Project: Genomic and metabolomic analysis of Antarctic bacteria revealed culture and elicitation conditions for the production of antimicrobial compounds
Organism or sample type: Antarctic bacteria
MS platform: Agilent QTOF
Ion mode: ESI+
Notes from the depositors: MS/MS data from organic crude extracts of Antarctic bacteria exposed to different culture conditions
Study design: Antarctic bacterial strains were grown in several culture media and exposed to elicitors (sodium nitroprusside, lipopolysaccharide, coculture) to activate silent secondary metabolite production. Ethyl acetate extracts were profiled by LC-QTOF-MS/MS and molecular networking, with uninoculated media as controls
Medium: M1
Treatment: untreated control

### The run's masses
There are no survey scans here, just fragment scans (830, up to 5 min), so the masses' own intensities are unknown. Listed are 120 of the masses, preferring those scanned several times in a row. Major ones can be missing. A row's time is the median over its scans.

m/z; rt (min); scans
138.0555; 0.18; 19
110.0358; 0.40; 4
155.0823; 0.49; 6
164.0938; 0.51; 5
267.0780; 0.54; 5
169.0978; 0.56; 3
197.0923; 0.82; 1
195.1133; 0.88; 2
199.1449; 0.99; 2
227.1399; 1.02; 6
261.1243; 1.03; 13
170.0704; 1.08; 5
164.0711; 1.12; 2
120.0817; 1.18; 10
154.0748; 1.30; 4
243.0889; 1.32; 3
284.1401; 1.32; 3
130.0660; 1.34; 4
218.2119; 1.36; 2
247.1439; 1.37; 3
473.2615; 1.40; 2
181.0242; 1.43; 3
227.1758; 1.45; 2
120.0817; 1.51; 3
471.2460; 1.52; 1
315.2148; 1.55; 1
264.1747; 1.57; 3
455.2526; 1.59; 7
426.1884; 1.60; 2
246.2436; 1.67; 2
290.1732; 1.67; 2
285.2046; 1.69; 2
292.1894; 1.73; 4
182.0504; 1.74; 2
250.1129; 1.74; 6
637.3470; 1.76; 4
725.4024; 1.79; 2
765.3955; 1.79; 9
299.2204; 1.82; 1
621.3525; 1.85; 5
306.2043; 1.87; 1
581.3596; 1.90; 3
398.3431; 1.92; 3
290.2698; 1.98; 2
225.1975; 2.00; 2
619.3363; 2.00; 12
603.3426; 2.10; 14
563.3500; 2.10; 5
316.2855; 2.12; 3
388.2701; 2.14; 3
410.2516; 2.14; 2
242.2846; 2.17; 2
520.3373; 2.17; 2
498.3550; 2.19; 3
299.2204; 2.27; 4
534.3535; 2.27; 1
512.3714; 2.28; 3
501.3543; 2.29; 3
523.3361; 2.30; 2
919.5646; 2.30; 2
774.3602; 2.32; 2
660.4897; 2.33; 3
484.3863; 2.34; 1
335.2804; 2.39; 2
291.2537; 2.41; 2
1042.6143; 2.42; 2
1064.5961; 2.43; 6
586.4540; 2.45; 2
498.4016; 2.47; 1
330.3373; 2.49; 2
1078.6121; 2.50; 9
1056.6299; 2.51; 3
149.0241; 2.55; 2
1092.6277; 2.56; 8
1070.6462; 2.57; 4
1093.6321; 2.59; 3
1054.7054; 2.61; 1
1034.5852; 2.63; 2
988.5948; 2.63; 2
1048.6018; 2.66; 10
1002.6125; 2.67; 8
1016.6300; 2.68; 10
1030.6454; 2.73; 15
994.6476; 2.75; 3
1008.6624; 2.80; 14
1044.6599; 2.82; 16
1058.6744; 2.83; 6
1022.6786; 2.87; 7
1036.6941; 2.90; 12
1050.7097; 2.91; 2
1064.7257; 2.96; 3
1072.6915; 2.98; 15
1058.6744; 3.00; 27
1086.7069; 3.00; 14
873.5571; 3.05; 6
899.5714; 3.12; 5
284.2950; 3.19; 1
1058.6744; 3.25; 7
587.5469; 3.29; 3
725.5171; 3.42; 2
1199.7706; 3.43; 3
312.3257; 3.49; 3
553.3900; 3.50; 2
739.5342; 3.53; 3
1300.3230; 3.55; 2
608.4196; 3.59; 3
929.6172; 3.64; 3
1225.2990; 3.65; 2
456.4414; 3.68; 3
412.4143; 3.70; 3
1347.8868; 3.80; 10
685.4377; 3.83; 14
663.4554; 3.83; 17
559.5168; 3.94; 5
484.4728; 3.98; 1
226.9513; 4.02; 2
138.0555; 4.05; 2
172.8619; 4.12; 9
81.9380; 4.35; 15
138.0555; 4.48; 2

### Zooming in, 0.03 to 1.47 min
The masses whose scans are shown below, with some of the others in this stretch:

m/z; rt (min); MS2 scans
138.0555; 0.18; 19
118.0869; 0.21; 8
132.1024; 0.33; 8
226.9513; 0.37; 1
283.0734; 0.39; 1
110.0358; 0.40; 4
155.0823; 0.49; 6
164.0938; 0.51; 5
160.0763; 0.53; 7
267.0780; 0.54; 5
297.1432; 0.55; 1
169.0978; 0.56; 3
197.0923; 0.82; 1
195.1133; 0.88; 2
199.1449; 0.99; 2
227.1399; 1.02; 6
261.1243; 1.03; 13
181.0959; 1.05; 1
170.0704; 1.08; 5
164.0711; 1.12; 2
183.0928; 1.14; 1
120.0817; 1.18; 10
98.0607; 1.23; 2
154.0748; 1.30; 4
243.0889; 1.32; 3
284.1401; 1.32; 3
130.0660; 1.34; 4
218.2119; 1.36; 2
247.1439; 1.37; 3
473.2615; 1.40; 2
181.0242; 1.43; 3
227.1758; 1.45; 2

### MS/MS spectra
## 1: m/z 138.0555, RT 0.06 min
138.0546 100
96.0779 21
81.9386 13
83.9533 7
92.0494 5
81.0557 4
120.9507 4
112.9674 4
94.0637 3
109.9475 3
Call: The ion is C7H8NO2+. A better scan would help confirm this.

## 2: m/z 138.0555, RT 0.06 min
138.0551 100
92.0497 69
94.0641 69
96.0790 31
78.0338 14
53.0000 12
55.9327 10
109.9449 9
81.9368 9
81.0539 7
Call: The ion is C7H8NO2+.
Peak assignments:
  78.0338 = C5H4N+ (loss of C2H4O2)
  92.0497 = C6H6N+ (loss of CH2O2)
  94.0641 = C6H8N+ (loss of CO2)
  138.0551 = C7H8NO2+ (precursor)

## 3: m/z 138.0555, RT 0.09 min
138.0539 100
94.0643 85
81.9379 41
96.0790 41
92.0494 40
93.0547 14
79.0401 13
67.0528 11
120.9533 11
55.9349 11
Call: The ion is C7H8NO2+.
Peak assignments:
  67.0528 = C5H7+ (loss of C2HNO2)
  92.0494 = C6H6N+ (loss of CH2O2)
  94.0643 = C6H8N+ (loss of CO2)
  138.0539 = C7H8NO2+ (precursor)

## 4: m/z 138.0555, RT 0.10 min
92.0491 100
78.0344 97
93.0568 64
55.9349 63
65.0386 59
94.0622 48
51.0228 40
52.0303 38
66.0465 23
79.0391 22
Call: The ion is C7H8NO2+. Likely class: Pyridines and derivatives.
Peak assignments:
  51.0228 = C4H3+ (loss of C3H5NO2)
  65.0386 = C5H5+ (loss of C2H3NO2)
  78.0344 = C5H4N+ (loss of C2H4O2)
  92.0491 = C6H6N+ (loss of CH2O2)

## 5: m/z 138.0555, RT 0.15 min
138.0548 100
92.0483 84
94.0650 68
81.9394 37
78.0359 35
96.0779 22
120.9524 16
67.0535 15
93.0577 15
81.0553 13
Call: The ion is C7H8NO2+. Likely class: Pyridines and derivatives.
Peak assignments:
  67.0535 = C5H7+ (loss of C2HNO2)
  92.0483 = C6H6N+ (loss of CH2O2)
  94.0650 = C6H8N+ (loss of CO2)
  138.0548 = C7H8NO2+ (precursor)

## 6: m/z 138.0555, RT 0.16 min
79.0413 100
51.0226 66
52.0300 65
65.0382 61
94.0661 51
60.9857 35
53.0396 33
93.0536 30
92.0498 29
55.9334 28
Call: The ion is C7H8NO2+. Likely class: Pyridines and derivatives.
Peak assignments:
  51.0226 = C4H3+ (loss of C3H5NO2)
  53.0396 = C4H5+ (loss of C3H3NO2)
  65.0382 = C5H5+ (loss of C2H3NO2)
  92.0498 = C6H6N+ (loss of CH2O2)
  94.0661 = C6H8N+ (loss of CO2)

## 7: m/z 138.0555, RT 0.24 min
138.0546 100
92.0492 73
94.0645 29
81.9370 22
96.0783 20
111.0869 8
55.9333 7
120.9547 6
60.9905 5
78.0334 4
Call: The ion is C7H8NO2+.
Peak assignments:
  78.0334 = C5H4N+ (loss of C2H4O2)
  92.0492 = C6H6N+ (loss of CH2O2)
  94.0645 = C6H8N+ (loss of CO2)
  138.0546 = C7H8NO2+ (precursor)

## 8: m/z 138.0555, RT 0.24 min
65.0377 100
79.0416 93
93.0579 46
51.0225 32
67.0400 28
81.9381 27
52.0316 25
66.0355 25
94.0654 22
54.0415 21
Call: The ion is C7H8NO2+.
Peak assignments:
  51.0225 = C4H3+ (loss of C3H5NO2)
  65.0377 = C5H5+ (loss of C2H3NO2)
  94.0654 = C6H8N+ (loss of CO2)

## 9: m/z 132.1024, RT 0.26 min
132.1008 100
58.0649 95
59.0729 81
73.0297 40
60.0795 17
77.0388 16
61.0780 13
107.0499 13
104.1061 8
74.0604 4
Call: The ion is C6H14NO2+.
Structure candidates for C6H13NO2 [M+H]+, most likely first:
  Beta-alanine betaine, C[N+](C)(C)CCC(=O)[O-] 44%
  none of these 56%
Peak assignments:
  58.0649 = C3H8N+ (loss of C3H6O2)
  60.0795 = C3H10N+ (loss of C3H4O2)
  73.0297 = C3H5O2+ (loss of C3H9N)
  104.1061 = C5H14NO+ (loss of CO)
  132.1008 = C6H14NO2+ (precursor)

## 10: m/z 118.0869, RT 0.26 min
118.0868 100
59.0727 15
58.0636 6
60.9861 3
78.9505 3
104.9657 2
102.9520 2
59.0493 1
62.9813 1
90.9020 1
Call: The ion is C5H12NO2+.
Peak assignments:
  58.0636 = C3H8N+ (loss of C2H4O2)
  59.0493 = C3H7O+ (loss of C2H5NO)
  118.0868 = C5H12NO2+ (precursor)

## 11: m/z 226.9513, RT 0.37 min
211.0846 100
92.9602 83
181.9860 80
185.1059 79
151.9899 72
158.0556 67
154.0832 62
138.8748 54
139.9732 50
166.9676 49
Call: Likely salt cluster ion. A better scan would help confirm this.

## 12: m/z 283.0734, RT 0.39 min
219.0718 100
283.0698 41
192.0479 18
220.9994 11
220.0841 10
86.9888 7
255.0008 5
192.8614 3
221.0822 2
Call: Tentative formulas, best first: C12H15N2O4S+ 0.71. Top candidate: [M+H]+ of C12H14N2O4S. Assuming C12H15N2O4S+: peaks explained: 220.9994 C9H5N2O3S+, 192.0479 C10H10NOS+, 86.9888 C3H3OS+.

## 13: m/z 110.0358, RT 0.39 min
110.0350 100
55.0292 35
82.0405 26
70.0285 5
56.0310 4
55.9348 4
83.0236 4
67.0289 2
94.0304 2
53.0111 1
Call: Losses from the precursor: CO to 82.0405. Low-mass fragments fit 83.0236 C3H3N2O+, 67.0289 C3H3N2+, 55.0292 C2H3N2+.

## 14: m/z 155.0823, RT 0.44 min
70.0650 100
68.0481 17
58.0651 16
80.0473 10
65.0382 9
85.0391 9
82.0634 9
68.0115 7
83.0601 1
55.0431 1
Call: C7H11N2O2+; most likely C7H10N2O2 as [M+H]+. No structure assigned.
Structure candidates for C7H10N2O2 [M+H]+, most likely first:
  Cyclo-prolylglycine, O=C1NCC(=O)N2CCCC12 49%
  1-cyclopropylpiperazine-2,5-dione, O=C1CN(C2CC2)C(=O)CN1 6%
  none of these 45%
Peak assignments:
  58.0651 = C3H8N+ (loss of C4H3NO2)
  65.0382 = C5H5+ (loss of C2H6N2O2)
  68.0115 = C3H2NO+ (loss of C4H9NO)
  68.0481 = C4H6N+ (loss of C3H5NO2)
  70.0650 = C4H8N+ (loss of C3H3NO2)
  82.0634 = C5H8N+ (loss of C2H3NO2)
  85.0391 = C3H5N2O+ (loss of C4H6O)

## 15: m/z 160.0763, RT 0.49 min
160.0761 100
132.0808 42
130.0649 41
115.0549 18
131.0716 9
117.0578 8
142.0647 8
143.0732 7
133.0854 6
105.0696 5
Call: Tentatively quinolin-4-ylmethanol, OCc1ccnc2ccccc12 (C10H9NO, [M+H]+).
Structure candidates for C10H9NO [M+H]+, most likely first:
  quinolin-4-ylmethanol, OCc1ccnc2ccccc12 58%
  none of these 42%
Peak assignments:
  105.0696 = C8H9+ (loss of C2HNO)
  115.0549 = C9H7+ (loss of CH3NO)
  130.0649 = C9H8N+ (loss of CH2O)
  132.0808 = C9H10N+ (loss of CO)
  142.0647 = C10H8N+ (loss of H2O)
  160.0761 = C10H10NO+ (precursor)

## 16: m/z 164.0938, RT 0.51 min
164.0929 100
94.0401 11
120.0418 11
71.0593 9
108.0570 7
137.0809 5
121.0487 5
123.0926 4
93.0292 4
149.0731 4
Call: The ion is C7H10N5+.
Peak assignments:
  71.0593 = C3H7N2+ (loss of C4H3N3)
  94.0401 = C4H4N3+ (loss of C3H6N2)
  137.0809 = C6H9N4+ (loss of HCN)
  164.0929 = C7H10N5+ (precursor)

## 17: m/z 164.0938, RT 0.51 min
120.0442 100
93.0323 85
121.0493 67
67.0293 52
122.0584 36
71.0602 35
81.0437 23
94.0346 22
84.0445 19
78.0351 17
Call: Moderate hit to 6-dimethylaminopurine, CN(C)c1ncnc2[nH]cnc12; C7H9N5 as [M+H]+. The formula is firmer than the structure.
Peak assignments:
  67.0293 = C3H3N2+ (loss of C4H7N3)
  71.0602 = C3H7N2+ (loss of C4H3N3)
  81.0437 = C4H5N2+ (loss of C3H5N3)
  121.0493 = C5H5N4+ (loss of C2H5N)

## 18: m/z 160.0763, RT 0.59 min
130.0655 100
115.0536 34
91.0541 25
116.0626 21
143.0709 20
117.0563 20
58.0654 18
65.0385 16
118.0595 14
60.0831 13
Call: C10H10NO+; most likely C10H9NO as [M+H]+. No structure assigned.
Structure candidates for C10H9NO [M+H]+, most likely first:
  Indole-3-acetaldehyde, O=CCc1c[nH]c2ccccc12 7%
  quinolin-4-ylmethanol, OCc1ccnc2ccccc12 4%
  none of these 89%
Peak assignments:
  65.0385 = C5H5+ (loss of C5H5NO)
  91.0541 = C7H7+ (loss of C3H3NO)
  115.0536 = C9H7+ (loss of CH3NO)
  130.0655 = C9H8N+ (loss of CH2O)

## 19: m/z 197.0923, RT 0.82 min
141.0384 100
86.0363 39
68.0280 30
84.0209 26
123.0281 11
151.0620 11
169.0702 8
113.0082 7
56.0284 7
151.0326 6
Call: The ion is C9H13N2O3+. A better scan would help confirm this.

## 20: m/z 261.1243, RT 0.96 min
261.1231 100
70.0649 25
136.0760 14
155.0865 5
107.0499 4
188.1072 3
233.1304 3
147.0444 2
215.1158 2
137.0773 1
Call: Putatively cyclo(tyrosyl-prolyl) (C14H16N2O3, [M+H]+): O=C1C(Cc2ccc(O)cc2)N=C(O)C2CCCN12 Isomers are not excluded. (Carboxylic acids and derivatives).
Peak assignments:
  70.0649 = C4H8N+ pyrrolinium (proline/pyrrolidine immonium)
  107.0499 = C7H7O+ hydroxybenzyl
  136.0760 = C8H10NO+ tyrosine immonium
  147.0444 = C9H7O2+
  155.0865 = C12H11+
  188.1072 = C12H14NO+ (loss of C2H3NO2)
  261.1231 = C14H17N2O3+ (precursor)

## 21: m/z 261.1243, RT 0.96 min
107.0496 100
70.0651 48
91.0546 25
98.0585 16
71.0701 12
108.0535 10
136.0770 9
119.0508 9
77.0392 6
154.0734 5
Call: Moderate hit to cyclo(tyrosyl-prolyl), C1(O)=NC(Cc2ccc(O)cc2)C(=O)N2CCCC12; C14H16N2O3 as [M+H]+. The formula is firmer than the structure.
Peak assignments:
  70.0651 = C4H8N+
  77.0392 = C6H5+
  91.0546 = C7H7+
  98.0585 = C5H8NO+
  107.0496 = C7H7O+

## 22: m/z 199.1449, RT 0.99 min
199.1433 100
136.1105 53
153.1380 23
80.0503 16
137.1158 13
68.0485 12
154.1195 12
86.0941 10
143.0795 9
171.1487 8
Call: The ion is C10H19N2O2+. Possibly formed in the source.
Peak assignments:
  68.0485 = C4H6N+
  80.0503 = C5H6N+
  136.1105 = C9H14N+ (loss of CH5NO2)
  143.0795 = C6H11N2O2+ (loss of C4H8)
  153.1380 = C9H17N2+ (loss of CH2O2)
  171.1487 = C9H19N2O+ (loss of CO)
  199.1433 = C10H19N2O2+ (precursor)

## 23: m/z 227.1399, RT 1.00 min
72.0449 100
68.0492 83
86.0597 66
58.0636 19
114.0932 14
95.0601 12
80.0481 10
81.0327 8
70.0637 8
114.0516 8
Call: Tentative: cyclo(L-Leu-L-4-Hyp) (C11H18N2O3, [M+H]+), CC(C)CC1NC(=O)C2CC(O)CN2C1=O, or a close isomer. Belongs to Carboxylic acids and derivatives.
Peak assignments:
  58.0636 = C3H8N+
  68.0492 = C4H6N+
  70.0637 = C4H8N+
  72.0449 = C3H6NO+
  80.0481 = C5H6N+
  86.0597 = C4H8NO+

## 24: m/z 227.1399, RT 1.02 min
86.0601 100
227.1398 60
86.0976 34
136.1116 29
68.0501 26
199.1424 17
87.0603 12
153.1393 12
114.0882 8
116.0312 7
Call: [M+H]+ of C11H18N2O3. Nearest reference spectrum cyclo(L-Leu-L-4-Hyp), CC(C)CC1NC(=O)C2CC(O)CN2C1=O; the fit is partial, so an isomer is as likely.
Peak assignments:
  68.0501 = C4H6N+
  86.0601 = C4H8NO+
  86.0976 = C5H12N+
  136.1116 = C9H14N+ (loss of C2H5NO3)
  153.1393 = C9H17N2+ (loss of C2H2O3)
  199.1424 = C10H19N2O2+ (loss of CO)
  227.1398 = C11H19N2O3+ (precursor)

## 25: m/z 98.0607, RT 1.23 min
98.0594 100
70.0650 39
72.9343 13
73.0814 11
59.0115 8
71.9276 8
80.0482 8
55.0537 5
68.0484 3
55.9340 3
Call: C5H8NO+; most likely C5H7NO as [M+H]+. No structure assigned. A better scan would help confirm this.
Structure candidates, most likely first:
  3,4-dihydro-2H-pyrrole-5-carbaldehyde, O=CC1=NCCC1 as [M+H]+ 11%
  Proline, O=C(O)C1CCCN1 as [M+H-H2O]+ 6%
  5-methyl-6H-1,3-oxazine, CC1=CN=COC1 as [M+H]+ 3%
  none of these 80%
Peak assignments:
  55.0537 = C4H7+ (loss of HNCO)
  68.0484 = C4H6N+ (loss of CH2O)
  70.0650 = C4H8N+ (loss of CO)
  80.0482 = C5H6N+ (loss of H2O)
  98.0594 = C5H8NO+ (precursor)

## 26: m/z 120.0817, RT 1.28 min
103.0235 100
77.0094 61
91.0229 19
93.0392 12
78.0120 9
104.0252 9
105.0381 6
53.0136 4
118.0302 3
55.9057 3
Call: Best ion formula, uncertain: C8H10N+. Much of the strong signal is not assigned to this ion.

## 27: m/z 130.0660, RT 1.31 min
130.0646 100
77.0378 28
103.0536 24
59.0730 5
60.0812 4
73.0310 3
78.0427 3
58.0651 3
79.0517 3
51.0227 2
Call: The ion is C9H8N+. Possibly formed in the source.
Peak assignments:
  51.0227 = C4H3+ (loss of C5H5N)
  77.0378 = C6H5+ (loss of C3H3N)
  103.0536 = C8H7+ (loss of HCN)
  130.0646 = C9H8N+ (precursor)

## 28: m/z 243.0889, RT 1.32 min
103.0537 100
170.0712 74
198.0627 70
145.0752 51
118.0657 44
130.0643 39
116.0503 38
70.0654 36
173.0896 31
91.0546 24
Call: Tentatively lumichrome, Cc1cc2nc3[nH]c(=O)[nH]c(=O)c3nc2cc1C (C12H10N4O2, [M+H]+). Likely class: Pteridines and derivatives.
Structure candidates for C12H10N4O2 [M+H]+, most likely first:
  lumichrome, Cc1cc2nc3[nH]c(=O)[nH]c(=O)c3nc2cc1C 61%
  8,9-dimethyl-1H-pyrimido[5,4-c]cinnoline-2,4-dione, Cc1cc2nnc3c(=O)[nH]c(=O)[nH]c3c2cc1C 8%
  Cc1cc2nc3[nH]c(=O)c(=O)[nH]c3nc2cc1C 5%
  6,9-dimethyl-1H-benzo[g]pteridine-2,4-dione, Cc1ccc(C)c2nc3c(=O)[nH]c(=O)[nH]c3nc12 5%
  none of these 21%
Peak assignments:
  91.0546 = C7H7+
  103.0537 = C8H7+
  116.0503 = C8H6N+
  118.0657 = C8H8N+
  130.0643 = C9H8N+
  145.0752 = C9H9N2+ (loss of C3H2N2O2)
  170.0712 = C10H8N3+ (loss of C2H3NO2)

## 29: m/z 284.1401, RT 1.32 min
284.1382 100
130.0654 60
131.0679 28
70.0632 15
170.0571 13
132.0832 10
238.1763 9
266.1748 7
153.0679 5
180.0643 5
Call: cyclo(L-Trp-L-Pro), O=C1NC(Cc2c[nH]c3ccccc23)C(=O)N2CCCC12 or a close isomer (C16H17N3O2, [M+H]+). Likely class: Carboxylic acids and derivatives.
Peak assignments:
  130.0654 = C9H8N+
  153.0679 = C12H9+
  284.1382 = C16H18N3O2+ (precursor)

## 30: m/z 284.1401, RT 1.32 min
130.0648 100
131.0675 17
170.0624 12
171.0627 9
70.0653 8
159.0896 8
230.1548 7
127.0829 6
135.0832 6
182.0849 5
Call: Level 3: C16H17N3O2 | [M+H]+ | cyclo(L-Trp-L-Pro) or isomer | O=C1NC(Cc2c[nH]c3ccccc23)C(=O)N2CCCC12.
Peak assignments:
  130.0648 = C9H8N+
  159.0896 = C10H11N2+

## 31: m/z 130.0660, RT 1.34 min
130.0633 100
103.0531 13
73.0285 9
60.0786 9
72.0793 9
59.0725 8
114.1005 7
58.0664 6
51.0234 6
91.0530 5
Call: The ion is C9H8N+. A better scan would help confirm this.

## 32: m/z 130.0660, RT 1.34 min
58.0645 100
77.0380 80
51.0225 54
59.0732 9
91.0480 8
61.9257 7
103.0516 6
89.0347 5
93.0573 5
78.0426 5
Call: Best ion formula, uncertain: C9H8N+. A better scan would help confirm this.
Peak assignments:
  51.0225 = C4H3+ (loss of C5H5N)
  77.0380 = C6H5+ (loss of C3H3N)

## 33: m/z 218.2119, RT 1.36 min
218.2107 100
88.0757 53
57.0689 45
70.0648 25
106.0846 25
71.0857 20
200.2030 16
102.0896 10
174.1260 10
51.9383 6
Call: Tentatively 2-[2-hydroxyethyl(octyl)amino]ethanol, CCCCCCCCN(CCO)CCO (C12H27NO2, [M+H]+).
Structure candidates, most likely first:
  2-[2-hydroxyethyl(octyl)amino]ethanol, CCCCCCCCN(CCO)CCO as [M+H]+ 56%
  Dodecanoic acid, CCCCCCCCCCCC(=O)O as [M+NH4]+ 7%
  none of these 37%
Peak assignments:
  57.0689 = C4H9+
  70.0648 = C4H8N+
  71.0857 = C5H11+
  88.0757 = C4H10NO+
  102.0896 = C5H12NO+
  106.0846 = C4H12NO2+
  218.2107 = C12H28NO2+ (precursor)

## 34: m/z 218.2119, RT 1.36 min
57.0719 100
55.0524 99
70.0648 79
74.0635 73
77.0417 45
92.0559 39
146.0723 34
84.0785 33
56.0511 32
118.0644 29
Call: The ion is C12H28NO2+. A better scan would help confirm this. Much of the strong signal is not assigned to this ion.

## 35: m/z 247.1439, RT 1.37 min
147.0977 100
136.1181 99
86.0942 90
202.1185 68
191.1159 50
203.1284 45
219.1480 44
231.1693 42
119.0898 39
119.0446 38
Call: Best ion formula, uncertain: C14H19N2O2+. A better scan would help confirm this.

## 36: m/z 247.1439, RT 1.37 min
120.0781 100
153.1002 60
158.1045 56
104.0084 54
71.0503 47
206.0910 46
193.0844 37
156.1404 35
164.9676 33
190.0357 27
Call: Best ion formula, uncertain: C14H19N2O2+. A better scan would help confirm this. Much of the strong signal is not assigned to this ion.

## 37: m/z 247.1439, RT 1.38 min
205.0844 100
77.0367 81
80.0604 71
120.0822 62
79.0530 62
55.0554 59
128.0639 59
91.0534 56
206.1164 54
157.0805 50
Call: Best ion formula, uncertain: C14H19N2O2+. A better scan would help confirm this.

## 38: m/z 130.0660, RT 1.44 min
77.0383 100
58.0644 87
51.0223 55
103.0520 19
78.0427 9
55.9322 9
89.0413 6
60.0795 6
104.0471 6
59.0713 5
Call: Best ion formula, uncertain: C9H8N+. A better scan would help confirm this.
Peak assignments:
  51.0223 = C4H3+ (loss of C5H5N)
  77.0383 = C6H5+ (loss of C3H3N)

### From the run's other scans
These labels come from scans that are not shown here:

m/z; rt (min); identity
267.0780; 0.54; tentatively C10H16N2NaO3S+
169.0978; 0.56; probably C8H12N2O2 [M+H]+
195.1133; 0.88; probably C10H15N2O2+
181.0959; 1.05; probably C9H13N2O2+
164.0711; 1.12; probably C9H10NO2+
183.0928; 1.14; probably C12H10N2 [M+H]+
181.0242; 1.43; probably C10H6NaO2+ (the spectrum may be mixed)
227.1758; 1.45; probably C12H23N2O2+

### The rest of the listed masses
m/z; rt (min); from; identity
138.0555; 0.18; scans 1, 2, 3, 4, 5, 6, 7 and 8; probably C7H8NO2+
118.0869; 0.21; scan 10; C5H12NO2+
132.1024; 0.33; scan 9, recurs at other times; C6H14NO2+ (perhaps background, or a peak's tail)
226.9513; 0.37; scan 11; probably a salt cluster ion
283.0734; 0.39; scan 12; unknown
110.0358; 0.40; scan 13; unknown
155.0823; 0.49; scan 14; probably C7H10N2O2 [M+H]+
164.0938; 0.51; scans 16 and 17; tentatively 6-dimethylaminopurine or an isomer, C7H9N5 [M+H]+
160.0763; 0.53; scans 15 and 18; tentatively quinolin-4-ylmethanol, C10H9NO [M+H]+
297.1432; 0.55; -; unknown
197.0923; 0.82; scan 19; probably C9H13N2O3+
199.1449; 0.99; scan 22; C10H19N2O2+
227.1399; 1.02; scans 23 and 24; tentatively cyclo(L-Leu-L-4-Hyp) or an isomer, C11H18N2O3 [M+H]+
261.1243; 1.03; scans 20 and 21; putatively cyclo(tyrosyl-prolyl), C14H16N2O3 [M+H]+
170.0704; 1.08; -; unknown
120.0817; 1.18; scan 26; tentatively C8H10N+ (the spectrum may be mixed)
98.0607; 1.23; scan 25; probably C5H7NO [M+H]+
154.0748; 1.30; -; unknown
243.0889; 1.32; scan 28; tentatively lumichrome, C12H10N4O2 [M+H]+
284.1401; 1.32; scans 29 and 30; cyclo(L-Trp-L-Pro) or an isomer, C16H17N3O2 [M+H]+
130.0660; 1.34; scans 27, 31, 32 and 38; C9H8N+
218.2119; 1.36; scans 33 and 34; tentatively 2-[2-hydroxyethyl(octyl)amino]ethanol, C12H27NO2 [M+H]+, usually a lab contaminant
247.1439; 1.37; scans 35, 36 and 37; tentatively C14H19N2O2+
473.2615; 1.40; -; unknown